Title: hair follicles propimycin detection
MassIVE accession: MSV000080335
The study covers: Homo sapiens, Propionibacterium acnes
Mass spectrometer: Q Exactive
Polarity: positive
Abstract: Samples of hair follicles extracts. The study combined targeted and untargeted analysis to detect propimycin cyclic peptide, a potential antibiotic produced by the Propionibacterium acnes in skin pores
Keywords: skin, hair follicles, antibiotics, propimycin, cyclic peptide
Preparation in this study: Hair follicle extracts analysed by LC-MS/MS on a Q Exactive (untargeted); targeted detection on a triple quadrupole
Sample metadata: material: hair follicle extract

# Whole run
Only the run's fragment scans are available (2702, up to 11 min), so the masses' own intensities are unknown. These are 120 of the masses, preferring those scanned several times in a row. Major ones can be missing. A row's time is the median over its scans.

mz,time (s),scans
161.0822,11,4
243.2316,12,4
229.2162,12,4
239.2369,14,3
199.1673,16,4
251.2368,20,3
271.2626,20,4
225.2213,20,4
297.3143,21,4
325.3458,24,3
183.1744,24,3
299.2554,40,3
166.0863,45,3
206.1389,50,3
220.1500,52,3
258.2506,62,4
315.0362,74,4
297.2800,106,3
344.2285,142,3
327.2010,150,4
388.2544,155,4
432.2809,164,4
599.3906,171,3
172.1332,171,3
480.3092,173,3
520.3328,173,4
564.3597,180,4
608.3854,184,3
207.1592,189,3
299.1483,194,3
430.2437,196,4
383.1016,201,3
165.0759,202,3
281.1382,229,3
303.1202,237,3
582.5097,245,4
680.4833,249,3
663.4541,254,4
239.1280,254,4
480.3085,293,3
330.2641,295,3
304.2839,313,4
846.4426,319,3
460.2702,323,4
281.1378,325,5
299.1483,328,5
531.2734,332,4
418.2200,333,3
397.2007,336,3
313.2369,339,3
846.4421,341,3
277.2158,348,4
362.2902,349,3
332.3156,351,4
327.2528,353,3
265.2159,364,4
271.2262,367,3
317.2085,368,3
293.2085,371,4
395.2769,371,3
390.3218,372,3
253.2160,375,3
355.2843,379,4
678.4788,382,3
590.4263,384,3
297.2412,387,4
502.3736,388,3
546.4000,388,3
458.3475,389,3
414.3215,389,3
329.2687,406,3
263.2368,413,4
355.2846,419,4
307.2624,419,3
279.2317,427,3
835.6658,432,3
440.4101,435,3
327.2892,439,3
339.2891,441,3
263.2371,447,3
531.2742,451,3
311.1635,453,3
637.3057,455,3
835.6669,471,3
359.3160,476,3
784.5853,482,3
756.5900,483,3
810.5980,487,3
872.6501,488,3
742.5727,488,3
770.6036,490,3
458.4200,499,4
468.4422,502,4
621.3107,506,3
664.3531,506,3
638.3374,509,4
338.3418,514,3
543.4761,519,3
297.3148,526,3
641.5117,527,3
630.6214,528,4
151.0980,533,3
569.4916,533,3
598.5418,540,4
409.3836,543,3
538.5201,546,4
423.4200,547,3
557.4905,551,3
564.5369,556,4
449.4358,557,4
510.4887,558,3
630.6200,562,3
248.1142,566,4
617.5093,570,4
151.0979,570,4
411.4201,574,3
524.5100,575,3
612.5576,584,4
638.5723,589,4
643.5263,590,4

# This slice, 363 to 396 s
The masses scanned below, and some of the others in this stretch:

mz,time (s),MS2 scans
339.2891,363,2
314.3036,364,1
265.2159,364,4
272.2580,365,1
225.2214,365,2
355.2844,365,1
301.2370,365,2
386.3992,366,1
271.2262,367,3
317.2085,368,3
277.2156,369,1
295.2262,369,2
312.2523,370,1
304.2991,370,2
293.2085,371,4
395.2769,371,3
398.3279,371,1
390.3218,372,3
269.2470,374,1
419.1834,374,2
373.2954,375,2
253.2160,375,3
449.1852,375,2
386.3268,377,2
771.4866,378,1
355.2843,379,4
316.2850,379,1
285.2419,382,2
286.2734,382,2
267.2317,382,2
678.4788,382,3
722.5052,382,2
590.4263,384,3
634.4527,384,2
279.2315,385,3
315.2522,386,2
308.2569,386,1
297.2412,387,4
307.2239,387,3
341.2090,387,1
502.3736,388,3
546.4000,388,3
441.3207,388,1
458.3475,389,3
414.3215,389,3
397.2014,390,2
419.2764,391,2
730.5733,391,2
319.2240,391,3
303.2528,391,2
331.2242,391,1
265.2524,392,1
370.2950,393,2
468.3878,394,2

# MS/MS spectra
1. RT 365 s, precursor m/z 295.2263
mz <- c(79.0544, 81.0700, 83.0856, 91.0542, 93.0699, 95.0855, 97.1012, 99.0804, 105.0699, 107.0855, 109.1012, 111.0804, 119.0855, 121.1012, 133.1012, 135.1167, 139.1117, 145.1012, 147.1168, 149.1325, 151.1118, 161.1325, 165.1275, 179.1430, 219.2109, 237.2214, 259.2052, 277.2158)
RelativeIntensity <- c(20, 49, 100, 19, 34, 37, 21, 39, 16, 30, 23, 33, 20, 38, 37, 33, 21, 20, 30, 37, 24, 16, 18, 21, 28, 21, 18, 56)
Ion C18H31O3+, likely [M+H]+ of C18H30O3; structure open.
Assigned peaks: 79.0544 = C6H7+ | 81.0700 = C6H9+ | 83.0856 = C6H11+ | 91.0542 = C7H7+ | 93.0699 = C7H9+ | 95.0855 = C7H11+ | 97.1012 = C7H13+ | 99.0804 = C6H11O+ | 105.0699 = C8H9+ | 107.0855 = C8H11+ | 109.1012 = C8H13+ | 111.0804 = C7H11O+ | 119.0855 = C9H11+ | 133.1012 = C10H13+ | 139.1117 = C9H15O+ | 145.1012 = C11H13+ | 147.1168 = C11H15+ | 151.1118 = C10H15O+ | 161.1325 = C12H17+ | 165.1275 = C11H17O+ | 179.1430 = C12H19O+ | 219.2109 = C16H27+ (C2H4O3 lost) | 237.2214 = C16H29O+ (C2H2O2 lost) | 259.2052 = C18H27O+ (2 H2O lost) | 277.2158 = C18H29O2+ (H2O lost)

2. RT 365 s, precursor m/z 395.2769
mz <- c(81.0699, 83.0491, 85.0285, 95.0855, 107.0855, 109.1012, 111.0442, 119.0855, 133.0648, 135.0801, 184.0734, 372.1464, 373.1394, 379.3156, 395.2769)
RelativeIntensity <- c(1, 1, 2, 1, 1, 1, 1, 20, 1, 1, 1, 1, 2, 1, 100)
Tentatively the lipid MG 18:1;O (C21H40O5, [M+Na]+). Another ion of the same compound would help confirm this.
Assigned peaks: 81.0699 = C6H9+ | 85.0285 = C4H5O2+ | 111.0442 = C6H7O2+ | 119.0855 = C9H11+ | 133.0648 = C9H9O+ | 395.2769 = precursor

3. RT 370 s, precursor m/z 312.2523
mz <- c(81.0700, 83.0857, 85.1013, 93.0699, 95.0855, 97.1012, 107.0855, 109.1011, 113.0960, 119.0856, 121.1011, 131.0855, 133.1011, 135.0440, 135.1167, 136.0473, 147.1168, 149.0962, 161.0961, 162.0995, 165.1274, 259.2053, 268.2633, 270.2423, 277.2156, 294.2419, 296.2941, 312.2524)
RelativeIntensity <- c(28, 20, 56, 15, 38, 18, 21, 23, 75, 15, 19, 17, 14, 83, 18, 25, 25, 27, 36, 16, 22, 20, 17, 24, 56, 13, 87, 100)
Comes out with scan 1, and the two masses fit one molecule, C18H30O3, as [M+H]+ there and [M+NH4]+ here. The ion is then C18H34NO3+.
Assigned peaks: 81.0700 = C6H9+ | 83.0857 = C6H11+ | 85.1013 = C6H13+ | 93.0699 = C7H9+ | 95.0855 = C7H11+ | 97.1012 = C7H13+ | 107.0855 = C8H11+ | 109.1011 = C8H13+ | 113.0960 = C7H13O+ | 119.0856 = C9H11+ | 131.0855 = C10H11+ | 133.1011 = C10H13+ | 135.0440 = C8H7O2+ | 147.1168 = C11H15+ | 149.0962 = C10H13O+ | 161.0961 = C11H13O+ | 165.1274 = C11H17O+ | 259.2053 = C18H27O+ (2 H2O + NH3 lost) | 268.2633 = C17H34NO+ (CO2 lost) | 270.2423 = C16H32NO2+ (C2H2O lost) | 277.2156 = C18H29O2+ (H2O + NH3 lost) | 294.2419 = C18H32NO2+ (H2O lost) | 312.2524 = precursor

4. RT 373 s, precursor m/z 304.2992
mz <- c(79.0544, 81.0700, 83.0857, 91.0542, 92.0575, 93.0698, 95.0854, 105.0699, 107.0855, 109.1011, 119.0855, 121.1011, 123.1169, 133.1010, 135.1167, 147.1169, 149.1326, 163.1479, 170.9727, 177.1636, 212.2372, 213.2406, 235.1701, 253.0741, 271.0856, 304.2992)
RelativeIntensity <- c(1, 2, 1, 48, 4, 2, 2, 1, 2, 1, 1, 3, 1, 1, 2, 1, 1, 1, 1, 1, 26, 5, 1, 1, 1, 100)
Benzododecinium, CCCCCCCCCCCC[N+](C)(C)Cc1ccccc1 or a close isomer (C21H38N, [M]+). Class: Benzene and substituted derivatives.
Assigned peaks: 81.0700 = C6H9+ | 91.0542 = C7H7+ | 93.0698 = C7H9+ | 95.0854 = C7H11+ | 212.2372 = C14H30N+ (C7H8 lost) | 304.2992 = precursor

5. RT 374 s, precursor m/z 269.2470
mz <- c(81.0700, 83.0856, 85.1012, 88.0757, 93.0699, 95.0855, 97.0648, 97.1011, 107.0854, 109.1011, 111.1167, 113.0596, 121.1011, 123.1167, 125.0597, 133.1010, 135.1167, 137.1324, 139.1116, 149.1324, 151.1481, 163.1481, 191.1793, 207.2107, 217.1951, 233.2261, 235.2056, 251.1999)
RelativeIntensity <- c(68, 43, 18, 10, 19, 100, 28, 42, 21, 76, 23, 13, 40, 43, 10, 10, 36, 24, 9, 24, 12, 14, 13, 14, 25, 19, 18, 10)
Ion formula C17H33O2+; adduct and structure open.
Assigned peaks: 81.0700 = C6H9+ | 83.0856 = C6H11+ | 85.1012 = C6H13+ | 93.0699 = C7H9+ | 95.0855 = C7H11+ | 97.0648 = C6H9O+ | 97.1011 = C7H13+ | 107.0854 = C8H11+ | 109.1011 = C8H13+ | 111.1167 = C8H15+ | 113.0596 = C6H9O2+ | 133.1010 = C10H13+ | 137.1324 = C10H17+ | 139.1116 = C9H15O+ | 151.1481 = C11H19+ | 191.1793 = C14H23+ | 207.2107 = C15H27+ (C2H6O2 lost) | 217.1951 = C16H25+ | 233.2261 = C17H29+ (2 H2O lost) | 235.2056 = C16H27O+

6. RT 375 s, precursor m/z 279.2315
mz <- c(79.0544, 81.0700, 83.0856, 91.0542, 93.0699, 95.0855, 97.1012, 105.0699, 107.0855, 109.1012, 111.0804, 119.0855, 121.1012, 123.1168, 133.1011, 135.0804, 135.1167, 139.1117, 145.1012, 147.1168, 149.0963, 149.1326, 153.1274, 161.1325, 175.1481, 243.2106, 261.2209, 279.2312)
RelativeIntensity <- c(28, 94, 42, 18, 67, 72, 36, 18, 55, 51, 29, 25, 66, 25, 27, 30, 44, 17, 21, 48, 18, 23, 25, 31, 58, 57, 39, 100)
Ion formula C18H31O2+; adduct and structure open. Class: Fatty Acyls.
Assigned peaks: 79.0544 = C6H7+ | 81.0700 = C6H9+ | 83.0856 = C6H11+ | 91.0542 = C7H7+ | 93.0699 = C7H9+ | 95.0855 = C7H11+ | 97.1012 = C7H13+ | 105.0699 = C8H9+ | 107.0855 = C8H11+ | 109.1012 = C8H13+ | 111.0804 = C7H11O+ | 119.0855 = C9H11+ | 133.1011 = C10H13+ | 135.0804 = C9H11O+ | 139.1117 = C9H15O+ | 145.1012 = C11H13+ | 147.1168 = C11H15+ | 149.0963 = C10H13O+ | 153.1274 = C10H17O+ | 161.1325 = C12H17+ | 175.1481 = C13H19+ | 243.2106 = C18H27+ (2 H2O lost) | 261.2209 = C18H29O+ (H2O lost) | 279.2312 = precursor

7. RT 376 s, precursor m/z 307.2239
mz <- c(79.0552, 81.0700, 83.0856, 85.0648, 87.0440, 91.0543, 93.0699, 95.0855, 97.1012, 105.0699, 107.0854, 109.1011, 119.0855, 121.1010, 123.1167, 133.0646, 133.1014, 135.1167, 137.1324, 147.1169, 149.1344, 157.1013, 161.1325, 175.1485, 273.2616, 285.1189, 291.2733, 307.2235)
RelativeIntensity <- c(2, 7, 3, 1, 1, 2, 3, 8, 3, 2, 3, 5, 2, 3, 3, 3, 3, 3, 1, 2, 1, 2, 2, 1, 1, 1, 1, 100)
Ion formula C17H32NaO3+; adduct and structure open. Another ion of the same compound would help confirm this.
Assigned peaks: 79.0552 = C6H7+ | 81.0700 = C6H9+ | 83.0856 = C6H11+ | 85.0648 = C5H9O+ | 87.0440 = C4H7O2+ | 91.0543 = C7H7+ | 93.0699 = C7H9+ | 95.0855 = C7H11+ | 97.1012 = C7H13+ | 105.0699 = C8H9+ | 107.0854 = C8H11+ | 109.1011 = C8H13+ | 119.0855 = C9H11+ | 133.1014 = C10H13+ | 137.1324 = C10H17+ | 147.1169 = C11H15+ | 161.1325 = C12H17+ | 307.2235 = precursor

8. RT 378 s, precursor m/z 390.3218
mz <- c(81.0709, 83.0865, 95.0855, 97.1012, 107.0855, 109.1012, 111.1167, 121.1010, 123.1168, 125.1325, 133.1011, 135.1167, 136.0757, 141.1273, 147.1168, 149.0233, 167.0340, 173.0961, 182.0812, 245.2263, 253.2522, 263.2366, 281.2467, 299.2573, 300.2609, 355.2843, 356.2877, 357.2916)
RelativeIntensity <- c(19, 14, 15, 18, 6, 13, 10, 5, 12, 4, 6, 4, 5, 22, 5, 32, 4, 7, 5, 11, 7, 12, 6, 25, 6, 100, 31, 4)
This mass peaks at the same time as that of scan 2, and together they fit one molecule, C21H40O5, as [M+Na]+ there and [M+NH4]+ here. The ion is then C21H44NO5+.
Assigned peaks: 83.0865 = C6H11+ | 95.0855 = C7H11+ | 97.1012 = C7H13+ | 107.0855 = C8H11+ | 109.1012 = C8H13+ | 111.1167 = C8H15+ | 133.1011 = C10H13+ | 141.1273 = C9H17O+ | 147.1168 = C11H15+ | 173.0961 = C12H13O+ | 245.2263 = C18H29+ | 253.2522 = C17H33O+ | 263.2366 = C18H31O+ | 281.2467 = C18H33O2+ | 299.2573 = C18H35O3+ (C3H9NO2 lost) | 355.2843 = C21H39O4+ (H2O + NH3 lost)

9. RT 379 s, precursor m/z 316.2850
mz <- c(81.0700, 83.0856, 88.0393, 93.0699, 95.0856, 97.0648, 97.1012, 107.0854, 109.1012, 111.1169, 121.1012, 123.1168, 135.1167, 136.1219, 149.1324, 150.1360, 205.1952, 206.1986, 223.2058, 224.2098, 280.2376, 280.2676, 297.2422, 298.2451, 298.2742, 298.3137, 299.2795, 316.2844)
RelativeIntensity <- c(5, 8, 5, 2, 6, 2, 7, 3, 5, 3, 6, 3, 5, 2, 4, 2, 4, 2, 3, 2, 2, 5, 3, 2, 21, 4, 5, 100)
Tentative composition C18H38NO3+.
Assigned peaks: 81.0700 = C6H9+ | 83.0856 = C6H11+ | 88.0393 = C3H6NO2+ | 93.0699 = C7H9+ | 95.0856 = C7H11+ | 97.0648 = C6H9O+ | 97.1012 = C7H13+ | 107.0854 = C8H11+ | 109.1012 = C8H13+ | 111.1169 = C8H15+ | 205.1952 = C15H25+ | 223.2058 = C15H27O+ | 298.2742 = C18H36NO2+ (H2O lost) | 316.2844 = precursor

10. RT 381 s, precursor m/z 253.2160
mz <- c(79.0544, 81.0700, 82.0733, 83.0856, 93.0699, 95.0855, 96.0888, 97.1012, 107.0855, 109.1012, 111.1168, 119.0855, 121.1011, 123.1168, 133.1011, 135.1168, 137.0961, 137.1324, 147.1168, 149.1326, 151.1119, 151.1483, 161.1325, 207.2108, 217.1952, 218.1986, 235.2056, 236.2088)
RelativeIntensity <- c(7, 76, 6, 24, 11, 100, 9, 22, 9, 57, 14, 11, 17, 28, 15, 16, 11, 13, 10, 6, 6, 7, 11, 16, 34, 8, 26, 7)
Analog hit: FA 20:2 | [M+H]+ | delta -56.0626 | -C4H8. That gives C16H28O2 ([M+H]+). Reads as C4H8 fewer (shorter chain). The formula is firmer than the structure.
Assigned peaks: 79.0544 = C6H7+ | 81.0700 = C6H9+ | 83.0856 = C6H11+ | 93.0699 = C7H9+ | 95.0855 = C7H11+ | 97.1012 = C7H13+ | 107.0855 = C8H11+ | 109.1012 = C8H13+ | 111.1168 = C8H15+ | 119.0855 = C9H11+ | 133.1011 = C10H13+ | 137.0961 = C9H13O+ | 137.1324 = C10H17+ | 151.1119 = C10H15O+ | 151.1483 = C11H19+ | 217.1952 = C16H25+ (2 H2O lost) | 235.2056 = C16H27O+ (H2O lost)

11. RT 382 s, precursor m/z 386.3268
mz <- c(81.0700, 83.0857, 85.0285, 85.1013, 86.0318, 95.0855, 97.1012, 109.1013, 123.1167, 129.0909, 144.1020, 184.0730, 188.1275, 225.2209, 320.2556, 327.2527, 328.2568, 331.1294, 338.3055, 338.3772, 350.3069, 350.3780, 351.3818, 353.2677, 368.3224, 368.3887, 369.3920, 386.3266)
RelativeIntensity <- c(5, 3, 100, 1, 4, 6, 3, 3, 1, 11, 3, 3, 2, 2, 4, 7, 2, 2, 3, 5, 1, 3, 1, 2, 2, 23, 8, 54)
Lipid: CAR 15:0 (C22H43NO4, [M+H]+).
Assigned peaks: 81.0700 = C6H9+ | 85.0285 = C4H5O2+ | 95.0855 = C7H11+ | 129.0909 = C7H13O2+ | 327.2527 = C19H35O4+ (C3H9N lost) | 386.3266 = precursor

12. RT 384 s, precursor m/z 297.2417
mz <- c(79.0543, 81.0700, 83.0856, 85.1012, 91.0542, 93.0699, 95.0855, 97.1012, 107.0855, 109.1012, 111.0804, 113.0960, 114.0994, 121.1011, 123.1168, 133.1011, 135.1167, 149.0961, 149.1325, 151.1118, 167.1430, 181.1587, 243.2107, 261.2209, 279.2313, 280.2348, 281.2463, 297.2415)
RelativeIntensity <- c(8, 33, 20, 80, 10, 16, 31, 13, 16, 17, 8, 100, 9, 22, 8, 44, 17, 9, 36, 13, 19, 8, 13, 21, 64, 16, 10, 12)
Ion formula C18H33O3+; adduct and structure open. Class: Fatty Acyls.
Assigned peaks: 79.0543 = C6H7+ | 81.0700 = C6H9+ | 83.0856 = C6H11+ | 85.1012 = C6H13+ | 91.0542 = C7H7+ | 93.0699 = C7H9+ | 95.0855 = C7H11+ | 97.1012 = C7H13+ | 107.0855 = C8H11+ | 109.1012 = C8H13+ | 111.0804 = C7H11O+ | 113.0960 = C7H13O+ | 133.1011 = C10H13+ | 149.0961 = C10H13O+ | 151.1118 = C10H15O+ | 167.1430 = C11H19O+ | 181.1587 = C12H21O+ | 243.2107 = C18H27+ (3 H2O lost) | 261.2209 = C18H29O+ (2 H2O lost) | 279.2313 = C18H31O2+ (H2O lost) | 297.2415 = precursor

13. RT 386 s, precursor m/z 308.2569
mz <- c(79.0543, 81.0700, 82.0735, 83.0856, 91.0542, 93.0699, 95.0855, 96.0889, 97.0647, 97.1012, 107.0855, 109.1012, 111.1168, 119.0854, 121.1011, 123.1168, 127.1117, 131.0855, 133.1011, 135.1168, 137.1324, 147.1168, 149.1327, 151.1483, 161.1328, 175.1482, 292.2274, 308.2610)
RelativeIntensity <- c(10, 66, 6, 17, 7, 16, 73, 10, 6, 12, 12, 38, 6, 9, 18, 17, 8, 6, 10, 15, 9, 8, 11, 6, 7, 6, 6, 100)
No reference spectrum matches. Ranked ion formulas (unconfirmed): C19H34NO2+ 0.65. If right, neutral C19H30O2, [M+NH4]+. Under C19H34NO2+: fragments: 292.2274 C18H30NO2+, 175.1482 C13H19+, 161.1328 C12H17+, 151.1483 C11H19+, 147.1168 C11H15+, 137.1324 C10H17+, 133.1011 C10H13+, 131.0855 C10H11+, 127.1117 C8H15O+, 119.0854 C9H11+, 111.1168 C8H15+, 109.1012 C8H13+, 107.0855 C8H11+, 97.1012 C7H13+, 97.0647 C6H9O+, 95.0855 C7H11+, 93.0699 C7H9+, 91.0542 C7H7+, 83.0856 C6H11+, 81.0700 C6H9+, 79.0543 C6H7+.

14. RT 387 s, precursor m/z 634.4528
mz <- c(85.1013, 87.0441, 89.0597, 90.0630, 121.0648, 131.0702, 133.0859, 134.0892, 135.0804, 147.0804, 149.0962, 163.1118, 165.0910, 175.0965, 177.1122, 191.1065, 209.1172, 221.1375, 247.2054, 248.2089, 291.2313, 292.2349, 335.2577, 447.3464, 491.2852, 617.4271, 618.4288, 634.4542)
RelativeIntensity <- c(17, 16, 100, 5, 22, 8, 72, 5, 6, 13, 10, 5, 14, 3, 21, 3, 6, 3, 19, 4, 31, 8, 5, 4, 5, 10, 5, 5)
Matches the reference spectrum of Nonoxynol-9. Formula C33H60O10, ion [M+NH4]+, structure CCCCCCCCCc1ccc(OCCOCCOCCOCCOCCOCCOCCOCCOCCO)cc1.
Assigned peaks: 85.1013 = C6H13+ (*CCCCCC) | 87.0441 = C4H7O2+ | 89.0597 = C4H9O2+ (*CCOCCO) | 121.0648 = C8H9O+ | 131.0702 = C6H11O3+ | 133.0859 = C6H13O3+ (*CCOCCOCCO) | 135.0804 = C9H11O+ | 147.0804 = C10H11O+ | 149.0962 = C10H13O+ | 163.1118 = C11H15O+ | 165.0910 = C10H13O2+ | 175.0965 = C8H15O4+ | 177.1122 = C8H17O4+ (*CCOCCOCCOCCO) | 191.1065 = C12H15O2+ | 209.1172 = C12H17O3+ | 221.1375 = C10H21O5+ (*CCOCCOCCOCCOCCO) | 247.2054 = C17H27O+ (*CCOc1ccc(CCCCCCCCC)cc1) | 291.2313 = C19H31O2+ (*CCOCCOc1ccc(CCCCCCCCC)cc1) | 335.2577 = C21H35O3+ (*CCOCCOCCOc1ccc(CCCCCCCCC)cc1) | 491.2852 = C24H43O10+ (*c1ccc(OCCOCCOCCOCCOCCOCCOCCOCCOCCO)cc1) | 617.4271 = C33H61O10+ (NH3 lost) | 634.4542 = precursor

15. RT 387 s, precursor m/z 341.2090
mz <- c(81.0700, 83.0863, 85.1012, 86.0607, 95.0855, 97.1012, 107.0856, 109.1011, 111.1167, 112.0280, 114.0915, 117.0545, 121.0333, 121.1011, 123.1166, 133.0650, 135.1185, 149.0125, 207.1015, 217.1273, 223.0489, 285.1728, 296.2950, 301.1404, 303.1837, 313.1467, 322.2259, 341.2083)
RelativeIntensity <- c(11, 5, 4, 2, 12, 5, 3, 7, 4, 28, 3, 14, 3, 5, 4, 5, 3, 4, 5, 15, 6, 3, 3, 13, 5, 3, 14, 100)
Tentatively the lipid MG 14:0 (C17H34O4, [M+K]+). Another ion of the same compound would help confirm this.
Assigned peaks: 81.0700 = C6H9+ | 83.0863 = C6H11+ | 85.1012 = C6H13+ | 95.0855 = C7H11+ | 97.1012 = C7H13+ | 107.0856 = C8H11+ | 109.1011 = C8H13+ | 111.1167 = C8H15+ | 117.0545 = C5H9O3+ | 341.2083 = precursor

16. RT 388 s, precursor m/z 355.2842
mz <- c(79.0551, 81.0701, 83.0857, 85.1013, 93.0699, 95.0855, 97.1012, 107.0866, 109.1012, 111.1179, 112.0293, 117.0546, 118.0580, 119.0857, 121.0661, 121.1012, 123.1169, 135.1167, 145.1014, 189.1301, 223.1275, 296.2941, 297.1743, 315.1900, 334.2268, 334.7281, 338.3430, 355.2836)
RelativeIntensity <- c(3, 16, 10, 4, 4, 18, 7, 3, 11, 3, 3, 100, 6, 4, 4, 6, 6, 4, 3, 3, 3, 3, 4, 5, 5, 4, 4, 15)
Ion formula C21H39O4+; adduct and structure open.
Assigned peaks: 81.0701 = C6H9+ | 83.0857 = C6H11+ | 85.1013 = C6H13+ | 95.0855 = C7H11+ | 97.1012 = C7H13+ | 109.1012 = C8H13+ | 117.0546 = C5H9O3+ | 355.2836 = precursor

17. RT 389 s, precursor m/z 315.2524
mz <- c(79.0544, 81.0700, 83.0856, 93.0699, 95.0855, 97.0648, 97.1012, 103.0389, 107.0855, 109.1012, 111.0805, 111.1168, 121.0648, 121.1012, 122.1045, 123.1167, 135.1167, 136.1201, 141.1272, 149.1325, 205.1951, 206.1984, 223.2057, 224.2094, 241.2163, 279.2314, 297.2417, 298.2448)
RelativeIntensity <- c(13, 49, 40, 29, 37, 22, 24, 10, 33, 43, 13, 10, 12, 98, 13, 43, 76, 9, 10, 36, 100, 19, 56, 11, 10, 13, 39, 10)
Ion C18H35O4+, likely [M+H]+ of C18H34O4; structure open.
Assigned peaks: 79.0544 = C6H7+ | 81.0700 = C6H9+ | 83.0856 = C6H11+ | 93.0699 = C7H9+ | 95.0855 = C7H11+ | 97.0648 = C6H9O+ | 97.1012 = C7H13+ | 103.0389 = C4H7O3+ | 107.0855 = C8H11+ | 109.1012 = C8H13+ | 111.0805 = C7H11O+ | 111.1168 = C8H15+ | 121.0648 = C8H9O+ | 141.1272 = C9H17O+ | 205.1951 = C15H25+ | 223.2057 = C15H27O+ (C3H8O3 lost) | 241.2163 = C15H29O2+ (C3H6O2 lost) | 279.2314 = C18H31O2+ (2 H2O lost) | 297.2417 = C18H33O3+ (H2O lost)

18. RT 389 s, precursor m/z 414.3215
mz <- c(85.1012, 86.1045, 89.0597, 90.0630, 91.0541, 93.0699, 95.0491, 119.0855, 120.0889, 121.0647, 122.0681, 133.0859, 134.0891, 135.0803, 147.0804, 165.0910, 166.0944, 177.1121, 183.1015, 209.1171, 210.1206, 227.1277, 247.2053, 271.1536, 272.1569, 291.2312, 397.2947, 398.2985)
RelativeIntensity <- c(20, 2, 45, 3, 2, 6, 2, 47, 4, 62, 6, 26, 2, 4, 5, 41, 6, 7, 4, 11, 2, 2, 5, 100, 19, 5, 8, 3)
Ion C23H44NO5+, likely [M+NH4]+ of C23H40O5; structure open.
Assigned peaks: 85.1012 = C6H13+ | 93.0699 = C7H9+ | 119.0855 = C9H11+ | 121.0647 = C8H9O+ | 135.0803 = C9H11O+ | 147.0804 = C10H11O+ | 165.0910 = C10H13O2+ | 183.1015 = C10H15O3+ | 209.1171 = C12H17O3+ | 271.1536 = C14H23O5+ | 397.2947 = C23H41O5+ (NH3 lost)
Structure candidates for C23H40O5 [M+NH4]+, most likely first: nonoxynol 4, CCCCCCCCCc1ccc(OCCOCCOCCOCCO)cc1, p=0.08 | CCCCCCC(C)(C)c1ccc(OCCOCCOCCOCCO)cc1, p=0.05 | not listed, p=0.87

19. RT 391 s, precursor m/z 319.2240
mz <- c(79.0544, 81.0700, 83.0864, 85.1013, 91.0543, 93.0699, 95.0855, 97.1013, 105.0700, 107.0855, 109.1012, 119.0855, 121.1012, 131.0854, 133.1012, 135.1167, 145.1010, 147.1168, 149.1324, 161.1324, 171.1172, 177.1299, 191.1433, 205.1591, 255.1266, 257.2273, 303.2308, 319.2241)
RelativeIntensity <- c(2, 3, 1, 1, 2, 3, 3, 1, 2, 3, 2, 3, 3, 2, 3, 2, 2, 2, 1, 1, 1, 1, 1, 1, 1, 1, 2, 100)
Ion formula C18H32NaO3+; adduct and structure open. Another ion of the same compound would help confirm this.
Assigned peaks: 79.0544 = C6H7+ | 81.0700 = C6H9+ | 83.0864 = C6H11+ | 85.1013 = C6H13+ | 91.0543 = C7H7+ | 93.0699 = C7H9+ | 95.0855 = C7H11+ | 97.1013 = C7H13+ | 105.0700 = C8H9+ | 107.0855 = C8H11+ | 109.1012 = C8H13+ | 119.0855 = C9H11+ | 131.0854 = C10H11+ | 133.1012 = C10H13+ | 145.1010 = C11H13+ | 147.1168 = C11H15+ | 161.1324 = C12H17+ | 171.1172 = C13H15+ | 191.1433 = C13H19O+ | 205.1591 = C14H21O+ | 319.2241 = precursor

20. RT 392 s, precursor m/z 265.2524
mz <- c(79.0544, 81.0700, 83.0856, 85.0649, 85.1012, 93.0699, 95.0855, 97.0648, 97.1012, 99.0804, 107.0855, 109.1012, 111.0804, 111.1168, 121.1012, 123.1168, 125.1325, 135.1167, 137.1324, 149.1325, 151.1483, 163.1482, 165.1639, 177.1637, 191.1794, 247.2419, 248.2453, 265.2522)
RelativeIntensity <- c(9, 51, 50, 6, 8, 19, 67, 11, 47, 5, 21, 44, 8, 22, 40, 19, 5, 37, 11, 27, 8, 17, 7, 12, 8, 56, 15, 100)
Ion formula C18H33O+; adduct and structure open. Class: Fatty Acyls.
Assigned peaks: 79.0544 = C6H7+ | 81.0700 = C6H9+ | 83.0856 = C6H11+ | 85.0649 = C5H9O+ | 85.1012 = C6H13+ | 93.0699 = C7H9+ | 95.0855 = C7H11+ | 97.0648 = C6H9O+ | 97.1012 = C7H13+ | 99.0804 = C6H11O+ | 107.0855 = C8H11+ | 109.1012 = C8H13+ | 111.0804 = C7H11O+ | 111.1168 = C8H15+ | 125.1325 = C9H17+ | 137.1324 = C10H17+ | 151.1483 = C11H19+ | 163.1482 = C12H19+ | 165.1639 = C12H21+ | 177.1637 = C13H21+ (C5H12O lost) | 191.1794 = C14H23+ (C4H10O lost) | 247.2419 = C18H31+ (H2O lost) | 265.2522 = precursor

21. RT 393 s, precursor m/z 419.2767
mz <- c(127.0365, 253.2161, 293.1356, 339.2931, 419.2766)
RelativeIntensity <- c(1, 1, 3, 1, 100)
Comes out with scan 18, and the two masses fit one molecule, C23H40O5, as [M+NH4]+ there and [M+Na]+ here. That would make the ion C23H40NaO5+.
Assigned peaks: 127.0365 = C4H8NaO3+ | 253.2161 = C16H29O2+ | 293.1356 = C14H22NaO5+ | 419.2766 = precursor

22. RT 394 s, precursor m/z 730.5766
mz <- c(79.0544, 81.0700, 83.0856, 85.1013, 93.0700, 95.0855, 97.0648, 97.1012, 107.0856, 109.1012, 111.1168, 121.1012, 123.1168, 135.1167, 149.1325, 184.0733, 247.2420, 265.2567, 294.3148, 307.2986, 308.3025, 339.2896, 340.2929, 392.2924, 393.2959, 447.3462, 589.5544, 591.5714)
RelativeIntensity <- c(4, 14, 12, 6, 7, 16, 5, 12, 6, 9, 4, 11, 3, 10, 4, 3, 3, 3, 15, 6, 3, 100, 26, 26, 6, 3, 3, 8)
Ion formula C41H81NO7P+; adduct and structure open. Class: Glycerophospholipids.
Assigned peaks: 79.0544 = C6H7+ | 81.0700 = C6H9+ | 83.0856 = C6H11+ | 85.1013 = C6H13+ | 93.0700 = C7H9+ | 95.0855 = C7H11+ | 97.0648 = C6H9O+ | 97.1012 = C7H13+ | 107.0856 = C8H11+ | 109.1012 = C8H13+ | 111.1168 = C8H15+ | 294.3148 = C20H40N+ | 307.2986 = C21H39O+ | 339.2896 = C21H39O3+ | 392.2924 = C20H43NO4P+ | 591.5714 = C39H75O3+

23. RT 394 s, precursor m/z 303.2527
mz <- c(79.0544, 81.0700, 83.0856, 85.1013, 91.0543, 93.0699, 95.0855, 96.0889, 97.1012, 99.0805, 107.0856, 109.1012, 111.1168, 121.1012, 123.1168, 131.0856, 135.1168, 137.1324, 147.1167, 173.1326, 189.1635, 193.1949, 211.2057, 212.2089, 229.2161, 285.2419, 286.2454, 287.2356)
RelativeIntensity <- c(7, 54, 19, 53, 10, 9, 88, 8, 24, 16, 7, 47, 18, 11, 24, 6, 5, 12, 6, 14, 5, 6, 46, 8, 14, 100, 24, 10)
Elutes with scan 15, and the two masses fit one molecule, C17H34O4, as [M+K]+ there and [M+H]+ here. Probably MG 14:0, C17H34O4, as [M+H]+.
Assigned peaks: 79.0544 = C6H7+ | 81.0700 = C6H9+ | 83.0856 = C6H11+ | 85.1013 = C6H13+ | 91.0543 = C7H7+ | 93.0699 = C7H9+ | 95.0855 = C7H11+ | 97.1012 = C7H13+ | 99.0805 = C6H11O+ | 107.0856 = C8H11+ | 109.1012 = C8H13+ | 111.1168 = C8H15+ | 131.0856 = C10H11+ | 137.1324 = C10H17+ | 147.1167 = C11H15+ | 189.1635 = C14H21+ | 193.1949 = C14H25+ | 211.2057 = C14H27O+ (C3H8O3 lost) | 229.2161 = C14H29O2+ (C3H6O2 lost) | 285.2419 = C17H33O3+ (H2O lost)

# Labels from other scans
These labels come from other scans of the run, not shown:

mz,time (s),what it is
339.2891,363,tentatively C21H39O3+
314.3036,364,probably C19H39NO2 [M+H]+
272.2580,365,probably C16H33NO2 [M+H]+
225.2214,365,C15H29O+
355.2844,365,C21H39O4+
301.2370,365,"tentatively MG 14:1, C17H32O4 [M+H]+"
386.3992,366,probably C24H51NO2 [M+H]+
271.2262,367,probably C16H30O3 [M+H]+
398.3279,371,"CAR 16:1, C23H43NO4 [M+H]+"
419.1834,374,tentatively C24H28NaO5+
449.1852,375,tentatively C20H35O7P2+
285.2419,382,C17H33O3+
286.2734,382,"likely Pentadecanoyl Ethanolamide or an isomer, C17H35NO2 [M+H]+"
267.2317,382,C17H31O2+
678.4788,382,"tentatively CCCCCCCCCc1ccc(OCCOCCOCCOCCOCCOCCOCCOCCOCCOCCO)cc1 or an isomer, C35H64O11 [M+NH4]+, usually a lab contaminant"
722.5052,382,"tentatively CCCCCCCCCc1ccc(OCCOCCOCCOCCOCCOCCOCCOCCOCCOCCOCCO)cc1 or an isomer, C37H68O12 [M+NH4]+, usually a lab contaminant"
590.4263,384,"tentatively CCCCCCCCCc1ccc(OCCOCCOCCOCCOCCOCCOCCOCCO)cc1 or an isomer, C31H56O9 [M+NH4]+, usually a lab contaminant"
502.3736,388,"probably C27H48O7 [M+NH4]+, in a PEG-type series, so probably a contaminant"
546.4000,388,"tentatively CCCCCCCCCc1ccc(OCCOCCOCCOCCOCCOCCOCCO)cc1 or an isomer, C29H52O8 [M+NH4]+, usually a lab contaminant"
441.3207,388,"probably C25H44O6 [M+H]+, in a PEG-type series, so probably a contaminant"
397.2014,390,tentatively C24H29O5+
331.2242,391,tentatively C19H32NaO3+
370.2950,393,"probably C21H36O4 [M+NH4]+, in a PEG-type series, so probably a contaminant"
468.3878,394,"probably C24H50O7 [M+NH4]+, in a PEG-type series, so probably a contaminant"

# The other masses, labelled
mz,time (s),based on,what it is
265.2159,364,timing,probably [M+H-2H2O]+ of the molecule that gives 301.2370 (tentatively MG 14:1)
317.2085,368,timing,probably [M+Na]+ of the molecule that gives 295.2262 (C18H30O3)
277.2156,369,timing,probably [M+H-H2O]+ of the molecule that gives 295.2262 (C18H30O3)
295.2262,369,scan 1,probably C18H30O3 [M+H]+
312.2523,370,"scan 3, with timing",probably [M+NH4]+ of the molecule that gives 295.2262 (C18H30O3)
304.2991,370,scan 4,"Benzododecinium or an isomer, C21H38N [M]+, usually a lab contaminant"
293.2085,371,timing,probably [M+Na]+ of the molecule that gives 271.2262 (C16H30O3)
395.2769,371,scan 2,"tentatively MG 18:1;O, C21H40O5 [M+Na]+"
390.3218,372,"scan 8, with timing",probably [M+NH4]+ of the molecule that gives 395.2769 (tentatively MG 18:1;O)
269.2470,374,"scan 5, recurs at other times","C17H33O2+ (perhaps background, or a peak's tail)"
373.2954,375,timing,probably [M+H]+ of the molecule that gives 395.2769 (tentatively MG 18:1;O)
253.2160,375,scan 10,probably C16H28O2 [M+H]+
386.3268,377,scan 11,"CAR 15:0, C22H43NO4 [M+H]+"
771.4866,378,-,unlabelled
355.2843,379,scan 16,C21H39O4+
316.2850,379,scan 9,tentatively C18H38NO3+
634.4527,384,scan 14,"putatively Nonoxynol-9, C33H60O10 [M+NH4]+, usually a lab contaminant"
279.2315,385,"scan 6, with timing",probably [M+H-2H2O]+ of the molecule that gives 315.2522 (C18H34O4)
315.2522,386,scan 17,probably C18H34O4 [M+H]+
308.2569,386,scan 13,unlabelled
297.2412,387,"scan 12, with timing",probably [M+H-H2O]+ of the molecule that gives 315.2522 (C18H34O4)
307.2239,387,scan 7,probably C17H32NaO3+
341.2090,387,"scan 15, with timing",probably [M+K]+ of the molecule that gives 303.2528 (likely MG 14:0)
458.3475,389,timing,"probably [M+NH4]+ of the molecule that gives 441.3207 (C25H44O6), in a PEG-type series, so probably a contaminant"
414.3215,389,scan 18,"probably C23H40O5 [M+NH4]+, in a PEG-type series, so probably a contaminant"
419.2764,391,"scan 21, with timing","probably [M+Na]+ of the molecule that gives 414.3215 (C23H40O5), in a PEG-type series, so probably a contaminant"
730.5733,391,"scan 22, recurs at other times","C41H81NO7P+ (perhaps background, or a peak's tail)"
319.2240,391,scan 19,probably C18H32NaO3+
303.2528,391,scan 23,"likely MG 14:0, C17H34O4 [M+H]+"
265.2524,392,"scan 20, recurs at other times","C18H33O+ (perhaps background, or a peak's tail)"

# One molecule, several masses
- At 365 s, 2 masses probably come from one molecule, tentatively MG 14:1 (C17H32O4): 301.2370 [M+H]+ and 265.2159 [M+H-2H2O]+.
- At 367 s, 2 masses probably come from one molecule, C16H30O3: 271.2262 [M+H]+ and 293.2085 [M+Na]+.
- At 369 s, 4 masses probably come from one molecule, C18H30O3: 295.2262 [M+H]+, 317.2085 [M+Na]+, 312.2523 [M+NH4]+ and 277.2156 [M+H-H2O]+.
- At 371 s, 3 masses probably come from one molecule, tentatively MG 18:1;O (C21H40O5): 395.2769 [M+Na]+, 373.2954 [M+H]+ and 390.3218 [M+NH4]+.
- At 386 s, 3 masses probably come from one molecule, C18H34O4: 315.2522 [M+H]+, 297.2412 [M+H-H2O]+ and 279.2315 [M+H-2H2O]+.
- At 388 s, 2 masses probably come from one molecule, C25H44O6, in a PEG-type series, so probably a contaminant: 441.3207 [M+H]+ and 458.3475 [M+NH4]+.
- At 389 s, 2 masses probably come from one molecule, C23H40O5, in a PEG-type series, so probably a contaminant: 414.3215 [M+NH4]+ and 419.2764 [M+Na]+.
- At 391 s, 2 masses probably come from one molecule, likely MG 14:0 (C17H34O4): 303.2528 [M+H]+ and 341.2090 [M+K]+.